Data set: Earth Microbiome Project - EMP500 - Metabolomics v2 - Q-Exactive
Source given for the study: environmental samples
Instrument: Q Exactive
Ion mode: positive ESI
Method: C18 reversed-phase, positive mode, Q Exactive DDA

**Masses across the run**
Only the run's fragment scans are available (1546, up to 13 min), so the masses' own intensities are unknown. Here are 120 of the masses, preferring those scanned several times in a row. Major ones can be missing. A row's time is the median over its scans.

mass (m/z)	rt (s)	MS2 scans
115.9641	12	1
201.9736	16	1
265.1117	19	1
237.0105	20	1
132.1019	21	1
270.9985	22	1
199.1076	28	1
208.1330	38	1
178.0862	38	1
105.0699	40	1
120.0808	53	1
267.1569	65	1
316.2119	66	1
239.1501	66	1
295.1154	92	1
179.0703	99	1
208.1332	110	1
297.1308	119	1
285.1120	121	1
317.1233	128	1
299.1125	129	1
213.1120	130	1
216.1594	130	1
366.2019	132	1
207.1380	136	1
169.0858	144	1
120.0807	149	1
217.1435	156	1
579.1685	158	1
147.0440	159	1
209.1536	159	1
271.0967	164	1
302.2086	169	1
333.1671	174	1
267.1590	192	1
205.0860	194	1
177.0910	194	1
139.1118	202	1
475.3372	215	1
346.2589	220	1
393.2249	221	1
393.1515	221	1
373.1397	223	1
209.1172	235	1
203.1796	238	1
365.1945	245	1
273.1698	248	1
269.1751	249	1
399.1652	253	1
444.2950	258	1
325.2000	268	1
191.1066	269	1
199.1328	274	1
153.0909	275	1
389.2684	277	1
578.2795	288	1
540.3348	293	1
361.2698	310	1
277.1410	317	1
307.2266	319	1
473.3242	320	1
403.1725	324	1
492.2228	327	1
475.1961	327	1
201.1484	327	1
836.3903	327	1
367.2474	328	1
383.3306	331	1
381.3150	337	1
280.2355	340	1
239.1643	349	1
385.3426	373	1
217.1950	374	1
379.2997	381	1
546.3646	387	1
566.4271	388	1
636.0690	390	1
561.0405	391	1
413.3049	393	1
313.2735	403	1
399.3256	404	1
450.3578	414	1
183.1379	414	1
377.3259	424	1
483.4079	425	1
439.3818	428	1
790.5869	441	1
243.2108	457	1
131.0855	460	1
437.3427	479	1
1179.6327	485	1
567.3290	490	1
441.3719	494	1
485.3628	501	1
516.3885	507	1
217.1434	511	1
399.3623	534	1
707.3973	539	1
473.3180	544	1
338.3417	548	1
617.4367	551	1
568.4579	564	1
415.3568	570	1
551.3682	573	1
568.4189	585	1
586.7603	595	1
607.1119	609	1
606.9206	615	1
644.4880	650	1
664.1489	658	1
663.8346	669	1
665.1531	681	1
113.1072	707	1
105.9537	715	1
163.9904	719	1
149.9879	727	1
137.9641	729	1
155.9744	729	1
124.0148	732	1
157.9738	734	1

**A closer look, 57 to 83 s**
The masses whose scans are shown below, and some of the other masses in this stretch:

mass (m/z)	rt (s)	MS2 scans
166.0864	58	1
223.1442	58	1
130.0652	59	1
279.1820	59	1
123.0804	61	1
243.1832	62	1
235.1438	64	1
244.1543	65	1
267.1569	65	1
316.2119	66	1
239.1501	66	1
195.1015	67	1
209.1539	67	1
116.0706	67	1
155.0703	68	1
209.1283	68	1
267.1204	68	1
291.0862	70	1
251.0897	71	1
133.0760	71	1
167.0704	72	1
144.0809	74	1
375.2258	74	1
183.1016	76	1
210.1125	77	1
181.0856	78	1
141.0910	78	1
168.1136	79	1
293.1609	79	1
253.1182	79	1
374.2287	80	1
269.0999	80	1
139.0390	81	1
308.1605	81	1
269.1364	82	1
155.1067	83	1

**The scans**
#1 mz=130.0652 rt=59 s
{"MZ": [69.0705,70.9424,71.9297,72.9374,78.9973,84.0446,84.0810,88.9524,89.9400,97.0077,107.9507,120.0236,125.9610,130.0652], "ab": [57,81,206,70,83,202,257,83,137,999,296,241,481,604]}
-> Ion formula probably C9H8N+. Some main peaks are unassigned, so the spectrum may be mixed.

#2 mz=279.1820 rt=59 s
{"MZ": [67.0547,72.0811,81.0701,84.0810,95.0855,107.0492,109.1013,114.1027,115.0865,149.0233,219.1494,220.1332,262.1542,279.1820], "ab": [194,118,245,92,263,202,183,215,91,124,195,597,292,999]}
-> C14H23N4O2+; most likely C14H22N4O2 as [M+H]+. No structure assigned.
Ranked candidates for C14H22N4O2 [M+H]+:
- 0.22 N=C(N)NCCCCNC(=O)CCc1ccc(O)cc1 (in silico)
- 0.78 none of these
Assigned peaks:
- 279.1820: precursor
- 262.1542: C14H20N3O2+ (loss of NH3)
- 220.1332: C13H18NO2+ (loss of CH5N3)
- 219.1494: C13H19N2O+ (loss of CH4N2O)
- 115.0865: C5H11N2O+
- 114.1027: C5H12N3+
- 109.1013: C8H13+
- 107.0492: C7H7O+
- 95.0855: C7H11+
- 84.0810: C5H10N+
- 81.0701: C6H9+
- 72.0811: C4H10N+
- 67.0547: C5H7+

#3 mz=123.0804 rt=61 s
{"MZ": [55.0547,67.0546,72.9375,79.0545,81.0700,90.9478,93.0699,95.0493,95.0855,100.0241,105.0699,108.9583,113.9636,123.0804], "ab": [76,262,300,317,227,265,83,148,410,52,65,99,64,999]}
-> Ion formula C8H11O+; adduct and structure open.
Assigned peaks:
- 123.0804: precursor
- 105.0699: C8H9+ (loss of H2O)
- 95.0855: C7H11+ (loss of CO)
- 95.0493: C6H7O+ (loss of C2H4)
- 93.0699: C7H9+ (loss of CH2O)
- 81.0700: C6H9+ (loss of C2H2O)
- 79.0545: C6H7+ (loss of C2H4O)
- 67.0546: C5H7+ (loss of C3H4O)
- 55.0547: C4H7+ (loss of C4H4O)

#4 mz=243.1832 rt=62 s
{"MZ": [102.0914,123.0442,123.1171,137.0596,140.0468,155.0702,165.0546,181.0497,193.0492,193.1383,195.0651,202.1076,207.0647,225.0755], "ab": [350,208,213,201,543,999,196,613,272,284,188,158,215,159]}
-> Fragments with one fitting formula: 123.1171 C9H15+, 102.0914 C5H12NO+. No confident formula. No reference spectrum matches.

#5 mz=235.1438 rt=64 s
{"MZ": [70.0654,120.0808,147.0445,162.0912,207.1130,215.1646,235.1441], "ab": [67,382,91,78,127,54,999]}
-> Ion formula probably C13H19N2O2+.
Ranked candidates for C13H18N2O2 [M+H]+:
- 0.09 N-[2-(4-acetamidophenyl)ethyl]propanamide, CCC(=O)NCCc1ccc(NC(C)=O)cc1
- 0.04 ethyl 4-piperazin-1-ylbenzoate, CCOC(=O)c1ccc(N2CCNCC2)cc1
- 0.87 none of these
Assigned peaks:
- 235.1441: precursor
- 207.1130: C11H15N2O2+ (loss of C2H4)
- 162.0912: C10H12NO+ (loss of C3H7NO)
- 147.0445: C9H7O2+ (loss of C4H12N2)
- 120.0808: C8H10N+
- 70.0654: C4H8N+

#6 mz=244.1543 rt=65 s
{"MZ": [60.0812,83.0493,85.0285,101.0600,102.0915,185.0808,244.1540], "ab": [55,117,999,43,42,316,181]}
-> Lipid CAR 5:1 (C12H22NO4, [M]+), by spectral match. Belongs to acylcarnitine.
Assigned peaks:
- 244.1540: precursor
- 185.0808: C9H13O4+ (loss of C3H9N)
- 101.0600: C5H9O2+
- 85.0285: C4H5O2+
- 83.0493: C5H7O+
- 60.0812: C3H10N+

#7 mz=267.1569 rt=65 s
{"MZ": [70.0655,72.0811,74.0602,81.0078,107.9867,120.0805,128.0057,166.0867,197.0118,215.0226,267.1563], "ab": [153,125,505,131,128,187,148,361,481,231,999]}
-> Fragments with one fitting formula: 120.0805 C8H10N+, 74.0602 C3H8NO+, 72.0811 C4H10N+, 70.0655 C4H8N+. Possible markers: 120.0805 (phenylalanine immonium), 70.0655 (proline immonium). No confident formula. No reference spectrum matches.

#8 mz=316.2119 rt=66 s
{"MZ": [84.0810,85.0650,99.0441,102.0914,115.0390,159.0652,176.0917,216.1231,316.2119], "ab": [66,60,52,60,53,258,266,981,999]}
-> [M+H]+ of C16H29NO5; best candidate, uncertain: COC(=O)CCC(=O)OCCN1C(C)(C)CC(O)CC1(C)C.
Ranked candidates for C16H29NO5 [M+H]+:
- 0.66 COC(=O)CCC(=O)OCCN1C(C)(C)CC(O)CC1(C)C
- 0.06 C=C(CC(=O)OC)OOCCN1C(C)(C)CC(O)CC1(C)C
- 0.03 COC(=O)CCC(=O)OCCN1C(C)(C)CCC(O)C1(C)C
- 0.25 none of these
Assigned peaks:
- 316.2119: precursor
- 216.1231: C10H18NO4+
- 176.0917: C7H14NO4+
- 159.0652: C7H11O4+
- 115.0390: C5H7O3+
- 102.0914: C5H12NO+
- 99.0441: C5H7O2+
- 85.0650: C5H9O+
- 84.0810: C5H10N+

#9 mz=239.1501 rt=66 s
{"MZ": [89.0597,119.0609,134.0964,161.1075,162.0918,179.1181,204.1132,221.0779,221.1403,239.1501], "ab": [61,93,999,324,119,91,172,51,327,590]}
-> Ion formula C11H19N4O2+; adduct and structure open.
Assigned peaks:
- 239.1501: precursor
- 204.1132: C11H14N3O+ (loss of H2O + NH3)
- 179.1181: C10H15N2O+ (loss of CH4N2O)
- 162.0918: C10H12NO+ (loss of CH7N3O)
- 161.1075: C10H13N2+ (loss of CH6N2O2)
- 134.0964: C9H12N+
- 119.0609: C7H7N2+

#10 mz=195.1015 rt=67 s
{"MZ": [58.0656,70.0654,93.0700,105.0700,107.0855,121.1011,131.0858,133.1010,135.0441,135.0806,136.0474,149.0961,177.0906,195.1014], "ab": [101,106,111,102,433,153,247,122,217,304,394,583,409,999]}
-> Neutral losses: H2O to 177.0906, CH2O2 to 149.0961, C2H4O2 to 135.0806, CH2O2 + H2O to 131.0858. Fragments with one fitting formula: 149.0961 C10H13O+, 135.0806 C9H11O+, 133.1010 C10H13+, 131.0858 C10H11+, 107.0855 C8H11+, 105.0700 C8H9+, 93.0700 C7H9+, 70.0654 C4H8N+, 58.0656 C3H8N+. Possible markers: 70.0654 (proline immonium). No confident formula. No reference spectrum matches.

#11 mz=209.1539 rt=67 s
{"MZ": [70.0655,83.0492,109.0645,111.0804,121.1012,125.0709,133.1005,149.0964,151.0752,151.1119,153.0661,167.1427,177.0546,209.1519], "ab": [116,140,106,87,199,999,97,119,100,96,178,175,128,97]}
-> Neutral losses: C2H2O to 167.1427. Fragments with one fitting formula: 167.1427 C11H19O+, 151.1119 C10H15O+, 149.0964 C10H13O+, 111.0804 C7H11O+, 109.0645 C7H9O+, 83.0492 C5H7O+. No confident formula. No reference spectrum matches.

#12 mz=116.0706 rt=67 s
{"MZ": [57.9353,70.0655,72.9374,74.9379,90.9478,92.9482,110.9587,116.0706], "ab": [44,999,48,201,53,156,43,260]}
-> [M+H]+ of C5H9NO2, probably Proline, O=C(O)C1CCCN1. Likely class: Carboxylic acids and derivatives.
Ranked candidates for C5H9NO2 [M+H]+:
- 0.81 Proline, O=C(O)C1CCCN1
- 0.19 none of these
Assigned peaks:
- 116.0706: precursor
- 70.0655: C4H8N+ pyrrolinium (proline/pyrrolidine immonium)

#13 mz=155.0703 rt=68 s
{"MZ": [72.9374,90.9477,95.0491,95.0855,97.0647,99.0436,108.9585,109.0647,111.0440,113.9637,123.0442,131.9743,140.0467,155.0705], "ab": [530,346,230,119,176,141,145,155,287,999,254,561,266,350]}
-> C8H11O3+; most likely C8H10O3 as [M+H]+. No structure assigned. Some main peaks are unassigned, so the spectrum may be mixed.

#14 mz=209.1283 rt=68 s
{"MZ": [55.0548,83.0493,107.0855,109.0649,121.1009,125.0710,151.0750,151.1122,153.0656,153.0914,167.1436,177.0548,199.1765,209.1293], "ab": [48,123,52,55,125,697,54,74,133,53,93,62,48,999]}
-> Ion formula probably C11H17N2O2+.
Assigned peaks:
- 209.1293: precursor
- 153.0914: C9H13O2+ (loss of C2H4N2)
- 153.0656: C7H9N2O2+ (loss of C4H8)
- 151.1122: C10H15O+ (loss of CH2N2O)
- 151.0750: C9H11O2+ (loss of C2H6N2)
- 125.0710: C6H9N2O+ (loss of C5H8O)
- 109.0649: C7H9O+
- 107.0855: C8H11+
- 83.0493: C5H7O+
- 55.0548: C4H7+

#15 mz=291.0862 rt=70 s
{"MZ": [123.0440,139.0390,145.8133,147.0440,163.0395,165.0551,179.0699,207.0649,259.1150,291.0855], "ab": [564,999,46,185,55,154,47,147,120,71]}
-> Neutral formula C15H14O6 ([M+H]+); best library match epicatechin, SMILES Oc1cc(O)c2c(c1)OC(c1ccc(O)c(O)c1)C(O)C2. Could also be 3`,4,4`,5,7-Pentahydroxyflavan (Oc1cc(O)c2c(c1)OC(c1ccc(O)c(O)c1)CC2O). Belongs to Phenylpropanoids and polyketides / Flavonoids.
Assigned peaks:
- 291.0855: precursor
- 207.0649: C11H11O4+ (loss of C4H4O2)
- 179.0699: C10H11O3+
- 165.0551: C9H9O3+
- 163.0395: C9H7O3+
- 147.0440: C9H7O2+
- 139.0390: C7H7O3+
- 123.0440: C7H7O2+

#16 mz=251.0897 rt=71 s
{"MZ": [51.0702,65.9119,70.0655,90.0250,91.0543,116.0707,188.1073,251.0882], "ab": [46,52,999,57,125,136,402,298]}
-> Fragments with one fitting formula: 116.0707 C5H10NO2+, 91.0543 C7H7+, 70.0655 C4H8N+. Possible markers: 70.0655 (proline immonium). No confident formula. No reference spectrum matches.

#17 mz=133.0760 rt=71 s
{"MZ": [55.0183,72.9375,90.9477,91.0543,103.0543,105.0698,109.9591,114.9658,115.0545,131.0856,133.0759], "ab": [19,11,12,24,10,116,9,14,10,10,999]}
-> Ion formula C8H9N2+; adduct and structure open.

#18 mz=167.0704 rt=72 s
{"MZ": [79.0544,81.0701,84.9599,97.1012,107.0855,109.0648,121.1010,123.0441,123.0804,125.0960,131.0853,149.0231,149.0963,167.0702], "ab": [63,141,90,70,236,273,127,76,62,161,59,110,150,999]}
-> C9H11O3+; most likely C9H10O3 as [M+H]+. No structure assigned.
Assigned peaks:
- 167.0702: precursor
- 123.0804: C8H11O+ (loss of CO2)
- 123.0441: C7H7O2+ (loss of C2H4O)
- 109.0648: C7H9O+ (loss of C2H2O2)
- 81.0701: C6H9+ (loss of C3H2O3)
- 79.0544: C6H7+ (loss of C3H4O3)

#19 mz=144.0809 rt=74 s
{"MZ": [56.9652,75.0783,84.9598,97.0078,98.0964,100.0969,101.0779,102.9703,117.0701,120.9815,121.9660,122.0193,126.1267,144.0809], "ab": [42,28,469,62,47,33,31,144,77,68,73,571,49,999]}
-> Ion formula C10H10N+; adduct and structure open. This scan alone may not settle the call.

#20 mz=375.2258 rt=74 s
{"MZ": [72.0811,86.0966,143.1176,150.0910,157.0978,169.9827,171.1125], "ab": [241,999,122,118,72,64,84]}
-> Fragments with one fitting formula: 171.1125 C8H15N2O2+, 150.0910 C9H12NO+, 143.1176 C7H15N2O+, 86.0966 C5H12N+, 72.0811 C4H10N+. Possible markers: 86.0966 (leucine or isoleucine immonium). No confident formula. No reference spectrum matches.

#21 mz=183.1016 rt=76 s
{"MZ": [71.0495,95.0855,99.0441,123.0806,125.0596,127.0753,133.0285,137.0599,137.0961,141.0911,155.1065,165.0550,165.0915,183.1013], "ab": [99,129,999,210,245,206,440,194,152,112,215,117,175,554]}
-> C10H15O3+; most likely C10H14O3 as [M+H]+. No structure assigned.
Assigned peaks:
- 183.1013: precursor
- 165.0915: C10H13O2+ (loss of H2O)
- 155.1065: C9H15O2+ (loss of CO)
- 141.0911: C8H13O2+ (loss of C2H2O)
- 137.0961: C9H13O+ (loss of CH2O2)
- 137.0599: C8H9O2+ (loss of C2H6O)
- 127.0753: C7H11O2+ (loss of C3H4O)
- 125.0596: C7H9O2+ (loss of C3H6O)
- 123.0806: C8H11O+ (loss of C2H4O2)
- 99.0441: C5H7O2+ (loss of C5H8O)
- 95.0855: C7H11+ (loss of C3H4O3)
- 71.0495: C4H7O+

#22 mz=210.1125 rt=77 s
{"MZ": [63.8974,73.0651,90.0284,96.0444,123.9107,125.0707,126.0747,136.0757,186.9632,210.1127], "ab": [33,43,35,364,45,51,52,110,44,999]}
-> C11H16NO3+; most likely C11H15NO3 as [M+H]+. No structure assigned.
Assigned peaks:
- 210.1127: precursor
- 136.0757: C8H10NO+ (loss of C3H6O2)
- 96.0444: C5H6NO+
- 73.0651: C4H9O+

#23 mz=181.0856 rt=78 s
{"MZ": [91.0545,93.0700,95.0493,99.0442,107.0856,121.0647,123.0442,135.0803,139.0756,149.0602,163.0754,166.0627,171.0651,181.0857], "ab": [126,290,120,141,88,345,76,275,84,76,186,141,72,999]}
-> Ion formula C10H13O3+; adduct and structure open.
Assigned peaks:
- 181.0857: precursor
- 166.0627: C9H10O3+•
- 163.0754: C10H11O2+ (loss of H2O)
- 149.0602: C9H9O2+ (loss of CH4O)
- 139.0756: C8H11O2+ (loss of C2H2O)
- 135.0803: C9H11O+ (loss of CH2O2)
- 123.0442: C7H7O2+ (loss of C3H6O)
- 121.0647: C8H9O+ (loss of C2H4O2)
- 107.0856: C8H11+ (loss of C2H2O3)
- 99.0442: C5H7O2+ (loss of C5H6O)
- 95.0493: C6H7O+ (loss of C4H6O2)
- 93.0700: C7H9+ (loss of C3H4O3)
- 91.0545: C7H7+ (loss of C3H6O3)

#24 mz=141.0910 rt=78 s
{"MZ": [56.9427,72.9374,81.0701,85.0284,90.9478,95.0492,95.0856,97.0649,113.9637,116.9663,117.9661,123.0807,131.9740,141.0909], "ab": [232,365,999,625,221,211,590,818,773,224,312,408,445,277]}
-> Ion formula C8H13O2+; adduct and structure open.
Ranked candidates for C8H12O2 [M+H]+:
- 0.10 Vinylcyclohexene dioxide, C1CC2OC2CC1C1CO1
- 0.03 Lasiolactone, CCCC1CC=CC(=O)O1
- 0.87 none of these
Assigned peaks:
- 141.0909: precursor
- 123.0807: C8H11O+ (loss of H2O)
- 97.0649: C6H9O+ (loss of C2H4O)
- 95.0856: C7H11+ (loss of CH2O2)
- 95.0492: C6H7O+ (loss of C2H6O)
- 85.0284: C4H5O2+ (loss of C4H8)
- 81.0701: C6H9+ (loss of C2H4O2)

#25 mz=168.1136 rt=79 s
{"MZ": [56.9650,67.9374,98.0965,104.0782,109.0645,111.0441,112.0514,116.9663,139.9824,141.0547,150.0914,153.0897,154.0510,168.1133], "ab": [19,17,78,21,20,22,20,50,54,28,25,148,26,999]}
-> Neutral losses: C4H8 to 112.0514. Fragments with one fitting formula: 111.0441 C6H7O2+, 109.0645 C7H9O+, 98.0965 C6H12N+. No confident formula. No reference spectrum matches.

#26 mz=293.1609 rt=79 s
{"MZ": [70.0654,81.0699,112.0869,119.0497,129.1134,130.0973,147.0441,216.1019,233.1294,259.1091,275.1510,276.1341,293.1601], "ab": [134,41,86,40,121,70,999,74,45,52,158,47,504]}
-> Tentatively N=C(N)NCC(O)CCNC(=O)C=Cc1ccc(O)cc1 or a related isomer (C14H20N4O3, [M+H]+). Likely class: Cinnamic acids and derivatives.
Ranked candidates for C14H20N4O3 [M+H]+:
- 0.34 N=C(N)NCC(O)CCNC(=O)C=Cc1ccc(O)cc1
- 0.16 NC(N)=NCCC(O)CNC(=O)C=Cc1ccc(O)cc1
- 0.50 none of these
Assigned peaks:
- 293.1601: precursor
- 276.1341: C14H18N3O3+ (loss of NH3)
- 275.1510: C14H19N4O2+ (loss of H2O)
- 233.1294: C13H17N2O2+ (loss of CH4N2O)
- 216.1019: C13H14NO2+ (loss of CH7N3O)
- 147.0441: C9H7O2+
- 130.0973: C5H12N3O+
- 129.1134: C5H13N4+
- 119.0497: C8H7O+
- 112.0869: C5H10N3+
- 81.0699: C6H9+
- 70.0654: C4H8N+

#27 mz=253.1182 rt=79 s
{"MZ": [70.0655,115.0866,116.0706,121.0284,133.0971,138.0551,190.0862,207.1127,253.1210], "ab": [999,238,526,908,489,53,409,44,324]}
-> Ion formula C12H17N2O4+; adduct and structure open. Likely class: Carboxylic acids and derivatives.
Assigned peaks:
- 253.1210: precursor
- 207.1127: C11H15N2O2+ (loss of CH2O2)
- 190.0862: C11H12NO2+ (loss of CH5NO2)
- 138.0551: C7H8NO2+
- 133.0971: C5H13N2O2+
- 121.0284: C7H5O2+
- 116.0706: C5H10NO2+
- 115.0866: C5H11N2O+
- 70.0655: C4H8N+

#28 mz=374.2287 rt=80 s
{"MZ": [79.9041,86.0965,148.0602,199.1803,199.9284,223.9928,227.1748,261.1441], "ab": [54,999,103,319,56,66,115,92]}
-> C17H32N3O6+; most likely C17H31N3O6 as [M+H]+. No structure assigned.
Ranked candidates for C17H31N3O6 [M+H]+:
- 0.06 Ile-Ile-Glu, CCC(C)C(N)C(=O)NC(C(=O)NC(CCC(=O)O)C(=O)O)C(C)CC
- 0.06 Leu-Leu-Glu, CC(C)CC(N)C(=O)NC(CC(C)C)C(=O)NC(CCC(=O)O)C(=O)O
- 0.05 Ile-Leu-Glu, CCC(C)C(N)C(=O)NC(CC(C)C)C(=O)NC(CCC(=O)O)C(=O)O
- 0.83 none of these
Assigned peaks:
- 261.1441: C11H21N2O5+
- 227.1748: C12H23N2O2+
- 199.1803: C11H23N2O+
- 148.0602: C5H10NO4+
- 86.0965: C5H12N+

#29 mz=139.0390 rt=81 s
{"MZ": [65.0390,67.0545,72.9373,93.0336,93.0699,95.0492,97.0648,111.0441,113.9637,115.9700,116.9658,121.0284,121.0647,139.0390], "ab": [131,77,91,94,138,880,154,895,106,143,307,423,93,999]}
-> C7H7O3+; most likely C7H6O3 as [M+H]+. No structure assigned.
Ranked candidates for C7H6O3 [M+H]+:
- 0.37 3,4-Dihydroxybenzaldehyde, O=Cc1ccc(O)c(O)c1
- 0.11 2,5-Dihydroxybenzaldehyde, O=Cc1cc(O)ccc1O
- 0.10 2,3-Dihydroxybenzaldehyde, O=Cc1cccc(O)c1O
- 0.04 3,5-Dihydroxybenzaldehyde, O=Cc1cc(O)cc(O)c1
- 0.38 none of these
Assigned peaks:
- 139.0390: precursor
- 121.0284: C7H5O2+ (loss of H2O)
- 111.0441: C6H7O2+ (loss of CO)
- 95.0492: C6H7O+ (loss of CO2)
- 93.0336: C6H5O+ (loss of CH2O2)
- 67.0545: C5H7+ (loss of C2O3)
- 65.0390: C5H5+ (loss of C2H2O3)

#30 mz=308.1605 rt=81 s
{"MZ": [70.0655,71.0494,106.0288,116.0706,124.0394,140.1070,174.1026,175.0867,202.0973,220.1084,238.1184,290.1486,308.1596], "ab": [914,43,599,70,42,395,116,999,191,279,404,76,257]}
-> C15H22N3O4+; most likely C15H21N3O4 as [M+H]+. No structure assigned. Likely class: Carboxylic acids and derivatives.
Assigned peaks:
- 308.1596: precursor
- 238.1184: C11H16N3O3+ (loss of C4H6O)
- 220.1084: C11H14N3O2+ (loss of C4H8O2)
- 202.0973: C11H12N3O+
- 175.0867: C10H11N2O+
- 174.1026: C10H12N3+
- 140.1070: C8H14NO+
- 124.0394: C6H6NO2+
- 116.0706: C5H10NO2+
- 106.0288: C6H4NO+
- 71.0494: C4H7O+
- 70.0655: C4H8N+

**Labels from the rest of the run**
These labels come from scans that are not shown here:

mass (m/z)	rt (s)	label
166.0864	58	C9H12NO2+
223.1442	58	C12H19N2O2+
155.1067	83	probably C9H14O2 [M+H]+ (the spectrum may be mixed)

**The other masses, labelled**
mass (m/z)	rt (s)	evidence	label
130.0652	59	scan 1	tentatively C9H8N+ (the spectrum may be mixed)
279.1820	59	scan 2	probably C14H22N4O2 [M+H]+
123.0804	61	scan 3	C8H11O+
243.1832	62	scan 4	unassigned
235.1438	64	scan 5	tentatively C13H19N2O2+
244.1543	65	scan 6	putatively CAR 5:1, C12H22NO4 [M]+
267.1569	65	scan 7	unassigned
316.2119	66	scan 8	tentatively COC(=O)CCC(=O)OCCN1C(C)(C)CC(O)CC1(C)C, C16H29NO5 [M+H]+, usually a lab contaminant
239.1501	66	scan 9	C11H19N4O2+
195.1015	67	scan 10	unassigned
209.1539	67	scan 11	unassigned
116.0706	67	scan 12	likely Proline, C5H9NO2 [M+H]+
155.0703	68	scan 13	probably C8H10O3 [M+H]+ (the spectrum may be mixed)
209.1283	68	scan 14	tentatively C11H17N2O2+
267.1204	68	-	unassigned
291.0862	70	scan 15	putatively epicatechin or an isomer, C15H14O6 [M+H]+
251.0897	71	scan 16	unassigned
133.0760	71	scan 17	probably C8H9N2+
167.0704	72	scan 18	probably C9H10O3 [M+H]+
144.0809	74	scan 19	probably C10H10N+
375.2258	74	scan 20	unassigned
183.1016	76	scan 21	probably C10H14O3 [M+H]+
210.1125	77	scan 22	probably C11H15NO3 [M+H]+
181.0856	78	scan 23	C10H13O3+
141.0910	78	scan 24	C8H13O2+
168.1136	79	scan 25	unassigned
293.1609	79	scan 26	tentatively N=C(N)NCC(O)CCNC(=O)C=Cc1ccc(O)cc1 or an isomer, C14H20N4O3 [M+H]+
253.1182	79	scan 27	C12H17N2O4+
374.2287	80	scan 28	probably C17H31N3O6 [M+H]+
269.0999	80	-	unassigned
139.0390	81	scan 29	probably C7H6O3 [M+H]+
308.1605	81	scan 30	probably C15H21N3O4 [M+H]+
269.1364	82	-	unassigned